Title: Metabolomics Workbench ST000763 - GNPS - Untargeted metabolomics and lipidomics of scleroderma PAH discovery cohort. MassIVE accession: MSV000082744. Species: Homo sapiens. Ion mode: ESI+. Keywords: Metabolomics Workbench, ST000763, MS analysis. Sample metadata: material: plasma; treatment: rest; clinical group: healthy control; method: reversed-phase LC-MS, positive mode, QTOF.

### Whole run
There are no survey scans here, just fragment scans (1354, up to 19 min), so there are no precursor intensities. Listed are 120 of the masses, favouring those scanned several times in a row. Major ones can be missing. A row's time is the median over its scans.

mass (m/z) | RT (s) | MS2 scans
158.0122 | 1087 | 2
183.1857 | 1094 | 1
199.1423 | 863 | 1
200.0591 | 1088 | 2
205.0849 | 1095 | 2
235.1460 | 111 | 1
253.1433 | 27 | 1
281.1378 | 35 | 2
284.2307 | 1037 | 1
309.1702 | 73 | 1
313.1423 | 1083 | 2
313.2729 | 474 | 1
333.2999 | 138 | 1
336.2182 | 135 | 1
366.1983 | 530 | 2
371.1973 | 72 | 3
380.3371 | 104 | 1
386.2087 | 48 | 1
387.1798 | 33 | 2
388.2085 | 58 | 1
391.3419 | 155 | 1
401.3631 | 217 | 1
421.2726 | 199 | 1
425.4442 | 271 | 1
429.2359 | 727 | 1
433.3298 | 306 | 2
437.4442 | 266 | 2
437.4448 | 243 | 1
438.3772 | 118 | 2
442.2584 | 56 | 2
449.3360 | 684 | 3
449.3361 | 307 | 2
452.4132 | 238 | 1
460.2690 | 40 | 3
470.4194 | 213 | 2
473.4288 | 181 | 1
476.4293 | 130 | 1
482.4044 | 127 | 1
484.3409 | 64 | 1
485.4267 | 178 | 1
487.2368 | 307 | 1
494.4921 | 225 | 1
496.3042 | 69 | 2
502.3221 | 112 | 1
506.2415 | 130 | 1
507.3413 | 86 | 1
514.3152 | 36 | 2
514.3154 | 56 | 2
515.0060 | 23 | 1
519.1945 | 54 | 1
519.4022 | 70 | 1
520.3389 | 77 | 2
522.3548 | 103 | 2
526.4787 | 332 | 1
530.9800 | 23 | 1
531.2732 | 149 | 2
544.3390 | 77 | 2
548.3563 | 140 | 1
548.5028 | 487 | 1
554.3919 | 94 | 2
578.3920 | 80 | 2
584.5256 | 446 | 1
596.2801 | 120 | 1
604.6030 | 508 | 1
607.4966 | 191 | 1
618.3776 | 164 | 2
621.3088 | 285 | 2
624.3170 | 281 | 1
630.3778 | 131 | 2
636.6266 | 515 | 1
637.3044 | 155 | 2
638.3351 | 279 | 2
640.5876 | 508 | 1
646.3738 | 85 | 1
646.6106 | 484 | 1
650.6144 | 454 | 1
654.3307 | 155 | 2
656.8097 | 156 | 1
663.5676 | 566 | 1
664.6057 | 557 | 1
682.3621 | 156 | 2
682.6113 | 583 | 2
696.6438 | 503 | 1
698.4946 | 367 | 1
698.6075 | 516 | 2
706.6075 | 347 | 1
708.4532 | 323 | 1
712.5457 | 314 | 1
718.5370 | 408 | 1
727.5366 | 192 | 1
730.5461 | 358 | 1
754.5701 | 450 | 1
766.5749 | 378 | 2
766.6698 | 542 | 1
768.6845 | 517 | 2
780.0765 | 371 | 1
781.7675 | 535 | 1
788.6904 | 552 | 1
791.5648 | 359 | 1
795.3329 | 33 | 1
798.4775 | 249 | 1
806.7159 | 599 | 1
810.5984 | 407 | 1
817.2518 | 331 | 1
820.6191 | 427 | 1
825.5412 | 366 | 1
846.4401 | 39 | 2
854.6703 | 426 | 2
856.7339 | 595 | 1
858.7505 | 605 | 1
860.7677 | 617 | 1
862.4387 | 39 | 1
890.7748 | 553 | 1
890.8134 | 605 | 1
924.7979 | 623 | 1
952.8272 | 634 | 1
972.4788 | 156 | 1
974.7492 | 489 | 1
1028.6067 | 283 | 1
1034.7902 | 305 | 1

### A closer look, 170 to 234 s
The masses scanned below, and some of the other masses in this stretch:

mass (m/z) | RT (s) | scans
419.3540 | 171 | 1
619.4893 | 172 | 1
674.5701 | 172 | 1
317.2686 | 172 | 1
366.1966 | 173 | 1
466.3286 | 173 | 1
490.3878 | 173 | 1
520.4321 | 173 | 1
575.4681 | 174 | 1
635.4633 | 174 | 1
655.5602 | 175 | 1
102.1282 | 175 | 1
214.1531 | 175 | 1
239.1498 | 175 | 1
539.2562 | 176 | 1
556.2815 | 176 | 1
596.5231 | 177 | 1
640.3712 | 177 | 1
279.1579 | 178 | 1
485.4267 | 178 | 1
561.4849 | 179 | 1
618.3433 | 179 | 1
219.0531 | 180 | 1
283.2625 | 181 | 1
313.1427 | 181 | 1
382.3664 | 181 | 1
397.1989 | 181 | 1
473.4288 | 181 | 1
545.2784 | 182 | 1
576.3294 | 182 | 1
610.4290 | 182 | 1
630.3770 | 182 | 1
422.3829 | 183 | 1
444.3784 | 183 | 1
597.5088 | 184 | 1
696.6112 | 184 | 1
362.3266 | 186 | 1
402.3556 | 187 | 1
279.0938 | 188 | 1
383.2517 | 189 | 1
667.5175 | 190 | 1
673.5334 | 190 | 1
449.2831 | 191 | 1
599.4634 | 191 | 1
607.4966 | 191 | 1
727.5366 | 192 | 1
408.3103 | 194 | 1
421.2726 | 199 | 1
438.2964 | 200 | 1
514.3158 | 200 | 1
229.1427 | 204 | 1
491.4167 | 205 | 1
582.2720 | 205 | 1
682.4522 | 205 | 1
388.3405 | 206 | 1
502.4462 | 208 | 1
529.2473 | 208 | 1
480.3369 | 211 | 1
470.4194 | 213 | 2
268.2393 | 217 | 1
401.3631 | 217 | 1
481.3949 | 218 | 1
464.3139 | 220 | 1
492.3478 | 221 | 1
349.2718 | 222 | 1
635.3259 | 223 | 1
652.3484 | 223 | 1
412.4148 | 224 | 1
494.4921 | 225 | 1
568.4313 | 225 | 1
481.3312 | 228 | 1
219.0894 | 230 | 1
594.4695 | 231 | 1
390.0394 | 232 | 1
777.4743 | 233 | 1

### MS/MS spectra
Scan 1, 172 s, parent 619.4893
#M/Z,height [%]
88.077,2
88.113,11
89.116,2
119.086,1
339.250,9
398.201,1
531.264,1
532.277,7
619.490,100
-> Ion formula probably C36H68NaO6+. Another ion of the same compound would help confirm this.

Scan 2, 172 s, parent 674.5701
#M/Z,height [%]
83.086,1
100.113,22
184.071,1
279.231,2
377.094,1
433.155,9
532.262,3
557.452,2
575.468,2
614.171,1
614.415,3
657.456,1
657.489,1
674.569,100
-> Ion formula probably C42H76NO5+. A better scan would help confirm this. Estimated probability 0.68.
Peak formulas, by exact mass:
100.113 C6H14N+
279.231 C18H31O2+
575.468 C36H63O5+ (C6H13N lost)
674.569 C42H76NO5+ (precursor)

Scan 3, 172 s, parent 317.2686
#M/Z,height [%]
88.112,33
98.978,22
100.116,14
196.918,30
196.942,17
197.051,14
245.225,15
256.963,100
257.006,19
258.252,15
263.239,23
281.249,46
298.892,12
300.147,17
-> Composition C18H37O4+; not identified further. A better scan would help confirm this. Some main peaks are unassigned, so the spectrum may be mixed.

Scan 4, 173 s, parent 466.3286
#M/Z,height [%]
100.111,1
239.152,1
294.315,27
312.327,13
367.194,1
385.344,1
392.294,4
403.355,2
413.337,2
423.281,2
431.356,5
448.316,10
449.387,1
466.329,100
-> Likely the lipid LPE O-18:1 (C23H48NO6P, [M+H]+). Estimated probability 0.90.
Peak formulas, by exact mass:
294.315 C20H40N+ (C3H9O6P lost)
312.327 C20H42NO+ (C3H7O5P lost)
392.294 C20H43NO4P+ (C3H6O2 lost)
448.316 C23H47NO5P+ (H2O lost)
466.329 C23H49NO6P+ (precursor)

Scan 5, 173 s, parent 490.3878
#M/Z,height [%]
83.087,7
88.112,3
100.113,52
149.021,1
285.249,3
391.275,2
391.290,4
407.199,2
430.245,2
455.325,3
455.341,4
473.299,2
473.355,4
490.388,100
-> Ion formula probably C30H52NO4+. A better scan would help confirm this. Estimated probability 0.87.
Peak formulas, by exact mass:
88.112 C5H14N+
100.113 C6H14N+
490.388 C30H52NO4+ (precursor)

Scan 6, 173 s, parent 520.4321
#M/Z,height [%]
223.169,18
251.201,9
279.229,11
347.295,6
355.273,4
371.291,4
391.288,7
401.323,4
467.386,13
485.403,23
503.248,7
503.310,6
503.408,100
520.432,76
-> Precursor loses NH3 to 503.408. Ranked ion formulas (unconfirmed): C32H58NO4+, score 0.67. Top candidate: [M+NH4]+ of C32H54O4. Assuming C32H58NO4+: assigned product ions: 503.408 C32H55O4+, 485.403 C32H53O3+, 467.386 C32H51O2+, 391.288 C24H39O4+, 347.295 C23H39O2+, 251.201 C16H27O2+, 223.169 C14H23O2+. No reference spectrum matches.

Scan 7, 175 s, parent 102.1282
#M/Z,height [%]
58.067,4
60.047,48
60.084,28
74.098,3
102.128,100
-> Ion formula probably C6H16N+.

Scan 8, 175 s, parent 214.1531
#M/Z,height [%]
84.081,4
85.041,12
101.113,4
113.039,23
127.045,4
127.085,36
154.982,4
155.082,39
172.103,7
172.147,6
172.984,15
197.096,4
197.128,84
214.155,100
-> Ion C10H20N3O2+, likely [M+H]+ of C10H19N3O2; structure open. A better scan would help confirm this. Estimated probability 0.72.
Peak formulas, by exact mass:
84.081 C5H10N+ (C5H10N2O2 lost)
113.039 C9H5+
155.082 C7H11N2O2+ (C3H9N lost)
197.128 C10H17N2O2+ (NH3 lost)
214.155 C10H20N3O2+ (precursor)

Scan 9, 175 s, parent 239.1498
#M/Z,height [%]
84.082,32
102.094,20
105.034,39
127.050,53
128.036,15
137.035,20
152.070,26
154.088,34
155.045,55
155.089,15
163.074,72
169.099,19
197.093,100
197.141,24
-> Precursor loses C2H2O to 197.141. Fragments with one fitting formula: 154.088 C8H12NO2+, 127.050 C5H7N2O2+. Formula: undetermined. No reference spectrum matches.

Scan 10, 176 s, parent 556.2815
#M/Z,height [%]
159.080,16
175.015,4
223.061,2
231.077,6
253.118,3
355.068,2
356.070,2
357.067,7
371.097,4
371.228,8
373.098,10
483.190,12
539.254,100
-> Ranked ion formulas (unconfirmed): C30H39FN3O6+, score 0.35. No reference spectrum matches.

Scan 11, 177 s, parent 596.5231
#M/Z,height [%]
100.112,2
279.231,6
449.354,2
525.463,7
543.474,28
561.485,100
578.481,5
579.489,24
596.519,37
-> Ion formula probably C36H70NO5+. Estimated probability 0.76.
Peak formulas, by exact mass:
279.231 C18H31O2+
543.474 C36H63O3+ (2 H2O + NH3 lost)
561.485 C36H65O4+ (H2O + NH3 lost)
596.519 C36H70NO5+ (precursor)

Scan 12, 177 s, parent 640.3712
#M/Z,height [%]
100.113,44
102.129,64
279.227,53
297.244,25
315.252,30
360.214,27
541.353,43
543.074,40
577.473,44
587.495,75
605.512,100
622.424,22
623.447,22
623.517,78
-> Fragments with one fitting formula: 102.129 C6H16N+, 100.113 C6H14N+. Formula: undetermined. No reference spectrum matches.

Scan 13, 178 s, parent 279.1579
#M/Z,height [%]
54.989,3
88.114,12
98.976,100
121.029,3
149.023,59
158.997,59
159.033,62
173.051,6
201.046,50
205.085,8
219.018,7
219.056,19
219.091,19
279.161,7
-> Reads as calcium adduct ion (CaC10H27N2O4+). Estimated probability 0.73.

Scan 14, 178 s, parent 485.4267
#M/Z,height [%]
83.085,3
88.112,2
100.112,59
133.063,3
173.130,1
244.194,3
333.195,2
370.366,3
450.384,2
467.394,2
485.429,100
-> Ion formula probably C28H57N2O4+. A better scan would help confirm this. Estimated probability 0.71.
Peak formulas, by exact mass:
83.085 C6H11+
100.112 C6H14N+
370.366 C23H48NO2+ (C5H9NO2 lost)
485.429 C28H57N2O4+ (precursor)

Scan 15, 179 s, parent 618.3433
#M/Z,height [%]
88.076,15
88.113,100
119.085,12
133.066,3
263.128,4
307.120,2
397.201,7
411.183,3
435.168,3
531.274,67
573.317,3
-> Fragments with one fitting formula: 119.085 C9H11+, 88.113 C5H14N+, 88.076 C4H10NO+. Formula: undetermined. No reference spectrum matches.

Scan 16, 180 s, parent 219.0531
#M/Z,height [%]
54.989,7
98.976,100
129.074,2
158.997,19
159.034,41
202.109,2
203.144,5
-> Reads as metal adduct ion. Estimated probability 0.60.

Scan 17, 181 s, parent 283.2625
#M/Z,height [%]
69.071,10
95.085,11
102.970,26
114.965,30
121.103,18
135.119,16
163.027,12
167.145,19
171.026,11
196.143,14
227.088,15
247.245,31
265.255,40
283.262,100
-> Fragments with one fitting formula: 167.145 C11H19O+, 95.085 C7H11+. Formula: undetermined. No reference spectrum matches.

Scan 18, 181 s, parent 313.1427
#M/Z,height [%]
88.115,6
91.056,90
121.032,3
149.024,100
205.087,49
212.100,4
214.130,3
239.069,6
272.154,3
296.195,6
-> Likely Benzyl butyl phthalate, CCCCOC(=O)c1ccccc1C(=O)OCc1ccccc1 or a close isomer (C19H20O4, [M+H]+). A better scan would help confirm this. Estimated probability 0.78.
Peak formulas, by exact mass:
149.024 C8H5O3+ (C11H16O lost)
205.087 C12H13O3+ (C7H8O lost)
239.069 C15H11O3+ (C4H10O lost)

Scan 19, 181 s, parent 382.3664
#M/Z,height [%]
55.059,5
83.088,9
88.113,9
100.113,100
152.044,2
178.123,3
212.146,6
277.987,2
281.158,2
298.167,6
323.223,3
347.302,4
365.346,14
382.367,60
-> Ion formula probably C24H48NO2+. A better scan would help confirm this. Estimated probability 0.73.
Peak formulas, by exact mass:
88.113 C5H14N+
100.113 C6H14N+
382.367 C24H48NO2+ (precursor)

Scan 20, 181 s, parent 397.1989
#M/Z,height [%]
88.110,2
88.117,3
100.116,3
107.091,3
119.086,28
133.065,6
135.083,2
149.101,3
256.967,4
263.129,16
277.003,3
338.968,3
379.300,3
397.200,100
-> Composition C24H29O5+; not identified further. A better scan would help confirm this. Estimated probability 0.96.
Peak formulas, by exact mass:
119.086 C9H11+
133.065 C9H9O+
263.129 C15H19O4+ (C9H10O lost)
397.200 C24H29O5+ (precursor)

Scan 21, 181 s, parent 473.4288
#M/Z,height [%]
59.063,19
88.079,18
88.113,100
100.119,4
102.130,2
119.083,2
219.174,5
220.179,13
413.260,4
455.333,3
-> Fragments with one fitting formula: 88.113 C5H14N+. Ranked ion formulas (unconfirmed): C27H57N2O4+, score 0.25. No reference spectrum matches.

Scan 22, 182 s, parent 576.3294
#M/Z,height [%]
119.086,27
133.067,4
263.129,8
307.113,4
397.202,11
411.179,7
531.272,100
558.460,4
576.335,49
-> Precursor loses C2H7N to 531.272. Fragments with one fitting formula: 119.086 C9H11+. Ranked ion formulas (unconfirmed): C35H46NO6+, score 0.36. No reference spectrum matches.

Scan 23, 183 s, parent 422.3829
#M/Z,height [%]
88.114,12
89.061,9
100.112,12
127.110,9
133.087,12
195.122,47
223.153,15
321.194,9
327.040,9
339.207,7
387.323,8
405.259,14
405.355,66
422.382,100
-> Ion C23H52NO5+, likely [M+NH4]+ of C23H48O5; structure open.

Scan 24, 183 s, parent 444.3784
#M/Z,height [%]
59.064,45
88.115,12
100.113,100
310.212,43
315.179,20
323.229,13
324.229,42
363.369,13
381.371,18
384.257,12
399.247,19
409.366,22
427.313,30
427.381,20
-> Fragments with one fitting formula: 100.113 C6H14N+. Formula: undetermined. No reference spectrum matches.

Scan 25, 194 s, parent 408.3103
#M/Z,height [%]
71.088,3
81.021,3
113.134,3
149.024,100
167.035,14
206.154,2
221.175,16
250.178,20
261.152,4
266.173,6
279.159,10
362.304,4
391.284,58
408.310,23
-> Ion C24H42NO4+, likely [M+NH4]+ of C24H38O4; structure open. Estimated probability 0.87. Likely class: Benzene and substituted derivatives.
Peak formulas, by exact mass:
149.024 C8H5O3+
167.035 C8H7O4+
221.175 C11H25O4+ (C13H17N lost)
279.159 C16H23O4+ (C8H19N lost)
362.304 C23H40NO2+ (CH2O2 lost)
391.284 C24H39O4+ (NH3 lost)
408.310 C24H42NO4+ (precursor)

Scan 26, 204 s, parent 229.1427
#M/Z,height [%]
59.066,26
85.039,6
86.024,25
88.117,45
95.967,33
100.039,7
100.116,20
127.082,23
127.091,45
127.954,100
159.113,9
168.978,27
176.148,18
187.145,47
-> Formula: undetermined. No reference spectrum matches.

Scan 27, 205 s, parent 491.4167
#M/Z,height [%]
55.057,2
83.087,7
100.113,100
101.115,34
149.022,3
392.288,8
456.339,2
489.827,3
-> Fragments with one fitting formula: 100.113 C6H14N+, 83.087 C6H11+. Formula: undetermined. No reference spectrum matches.

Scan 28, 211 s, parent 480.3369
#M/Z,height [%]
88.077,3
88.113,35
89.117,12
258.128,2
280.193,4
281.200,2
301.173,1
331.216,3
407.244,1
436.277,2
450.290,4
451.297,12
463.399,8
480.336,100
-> Fragments with one fitting formula: 88.113 C5H14N+, 88.077 C4H10NO+. Formula: undetermined. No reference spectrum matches.

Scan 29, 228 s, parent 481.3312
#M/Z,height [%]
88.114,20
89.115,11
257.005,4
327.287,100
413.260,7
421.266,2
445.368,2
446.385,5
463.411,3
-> Ion formula probably C31H45O4+. Possibly formed in the source.

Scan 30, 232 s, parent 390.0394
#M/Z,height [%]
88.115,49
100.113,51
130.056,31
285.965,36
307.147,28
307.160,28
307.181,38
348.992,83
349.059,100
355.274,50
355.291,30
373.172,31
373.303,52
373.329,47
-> Fragments with one fitting formula: 100.113 C6H14N+. Formula: undetermined. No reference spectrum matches.

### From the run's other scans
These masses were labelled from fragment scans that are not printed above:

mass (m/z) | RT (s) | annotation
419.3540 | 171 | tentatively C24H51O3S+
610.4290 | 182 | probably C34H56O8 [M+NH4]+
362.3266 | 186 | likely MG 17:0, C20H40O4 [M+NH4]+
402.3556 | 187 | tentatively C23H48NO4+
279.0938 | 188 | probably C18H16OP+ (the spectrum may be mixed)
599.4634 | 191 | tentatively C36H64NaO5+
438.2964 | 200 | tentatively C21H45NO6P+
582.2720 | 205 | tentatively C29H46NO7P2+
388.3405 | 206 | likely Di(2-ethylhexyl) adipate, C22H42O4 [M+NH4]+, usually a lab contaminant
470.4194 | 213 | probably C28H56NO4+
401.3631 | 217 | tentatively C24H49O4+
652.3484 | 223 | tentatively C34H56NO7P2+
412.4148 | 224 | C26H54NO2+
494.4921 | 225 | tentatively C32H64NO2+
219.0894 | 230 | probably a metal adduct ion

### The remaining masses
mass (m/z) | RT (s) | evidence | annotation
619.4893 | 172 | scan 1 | tentatively C36H68NaO6+
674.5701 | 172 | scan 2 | tentatively C42H76NO5+
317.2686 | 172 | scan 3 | probably C18H37O4+ (the spectrum may be mixed)
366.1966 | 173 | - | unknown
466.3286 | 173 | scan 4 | likely LPE O-18:1, C23H48NO6P [M+H]+
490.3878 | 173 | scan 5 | tentatively C30H52NO4+
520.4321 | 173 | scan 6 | unknown
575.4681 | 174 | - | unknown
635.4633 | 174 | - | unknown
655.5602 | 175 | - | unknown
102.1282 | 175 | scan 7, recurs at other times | tentatively C6H16N+ (perhaps background, or a peak's tail)
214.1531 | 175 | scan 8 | probably C10H19N3O2 [M+H]+
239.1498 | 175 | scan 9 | unknown
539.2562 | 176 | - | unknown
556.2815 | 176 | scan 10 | unknown
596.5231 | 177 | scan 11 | tentatively C36H70NO5+
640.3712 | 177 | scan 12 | unknown
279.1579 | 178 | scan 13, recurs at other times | probably a calcium adduct ion (perhaps background, or a peak's tail)
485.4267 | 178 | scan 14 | tentatively C28H57N2O4+
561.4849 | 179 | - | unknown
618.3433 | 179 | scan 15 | unknown
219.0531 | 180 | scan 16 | probably a metal adduct ion
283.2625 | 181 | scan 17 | unknown
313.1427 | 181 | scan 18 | likely Benzyl butyl phthalate or an isomer, C19H20O4 [M+H]+, usually a lab contaminant
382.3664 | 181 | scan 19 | tentatively C24H48NO2+
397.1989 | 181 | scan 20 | probably C24H29O5+
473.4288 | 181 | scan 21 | unknown
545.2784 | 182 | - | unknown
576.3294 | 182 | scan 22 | unknown
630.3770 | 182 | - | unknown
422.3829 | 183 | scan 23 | probably C23H48O5 [M+NH4]+
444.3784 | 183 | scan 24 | unknown
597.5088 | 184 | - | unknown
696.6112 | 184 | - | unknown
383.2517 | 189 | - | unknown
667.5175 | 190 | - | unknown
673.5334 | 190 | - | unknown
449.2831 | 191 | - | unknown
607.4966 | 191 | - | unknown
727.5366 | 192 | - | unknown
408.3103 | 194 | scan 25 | probably C24H38O4 [M+NH4]+
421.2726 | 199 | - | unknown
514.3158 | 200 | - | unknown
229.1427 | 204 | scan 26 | unknown
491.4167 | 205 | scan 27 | unknown
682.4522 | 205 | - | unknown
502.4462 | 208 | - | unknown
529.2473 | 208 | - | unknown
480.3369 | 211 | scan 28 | unknown
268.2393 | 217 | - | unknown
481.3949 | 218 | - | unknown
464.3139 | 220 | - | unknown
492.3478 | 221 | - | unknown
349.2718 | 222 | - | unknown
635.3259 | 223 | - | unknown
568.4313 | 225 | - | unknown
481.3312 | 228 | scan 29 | tentatively C31H45O4+
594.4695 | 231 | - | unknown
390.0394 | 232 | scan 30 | unknown
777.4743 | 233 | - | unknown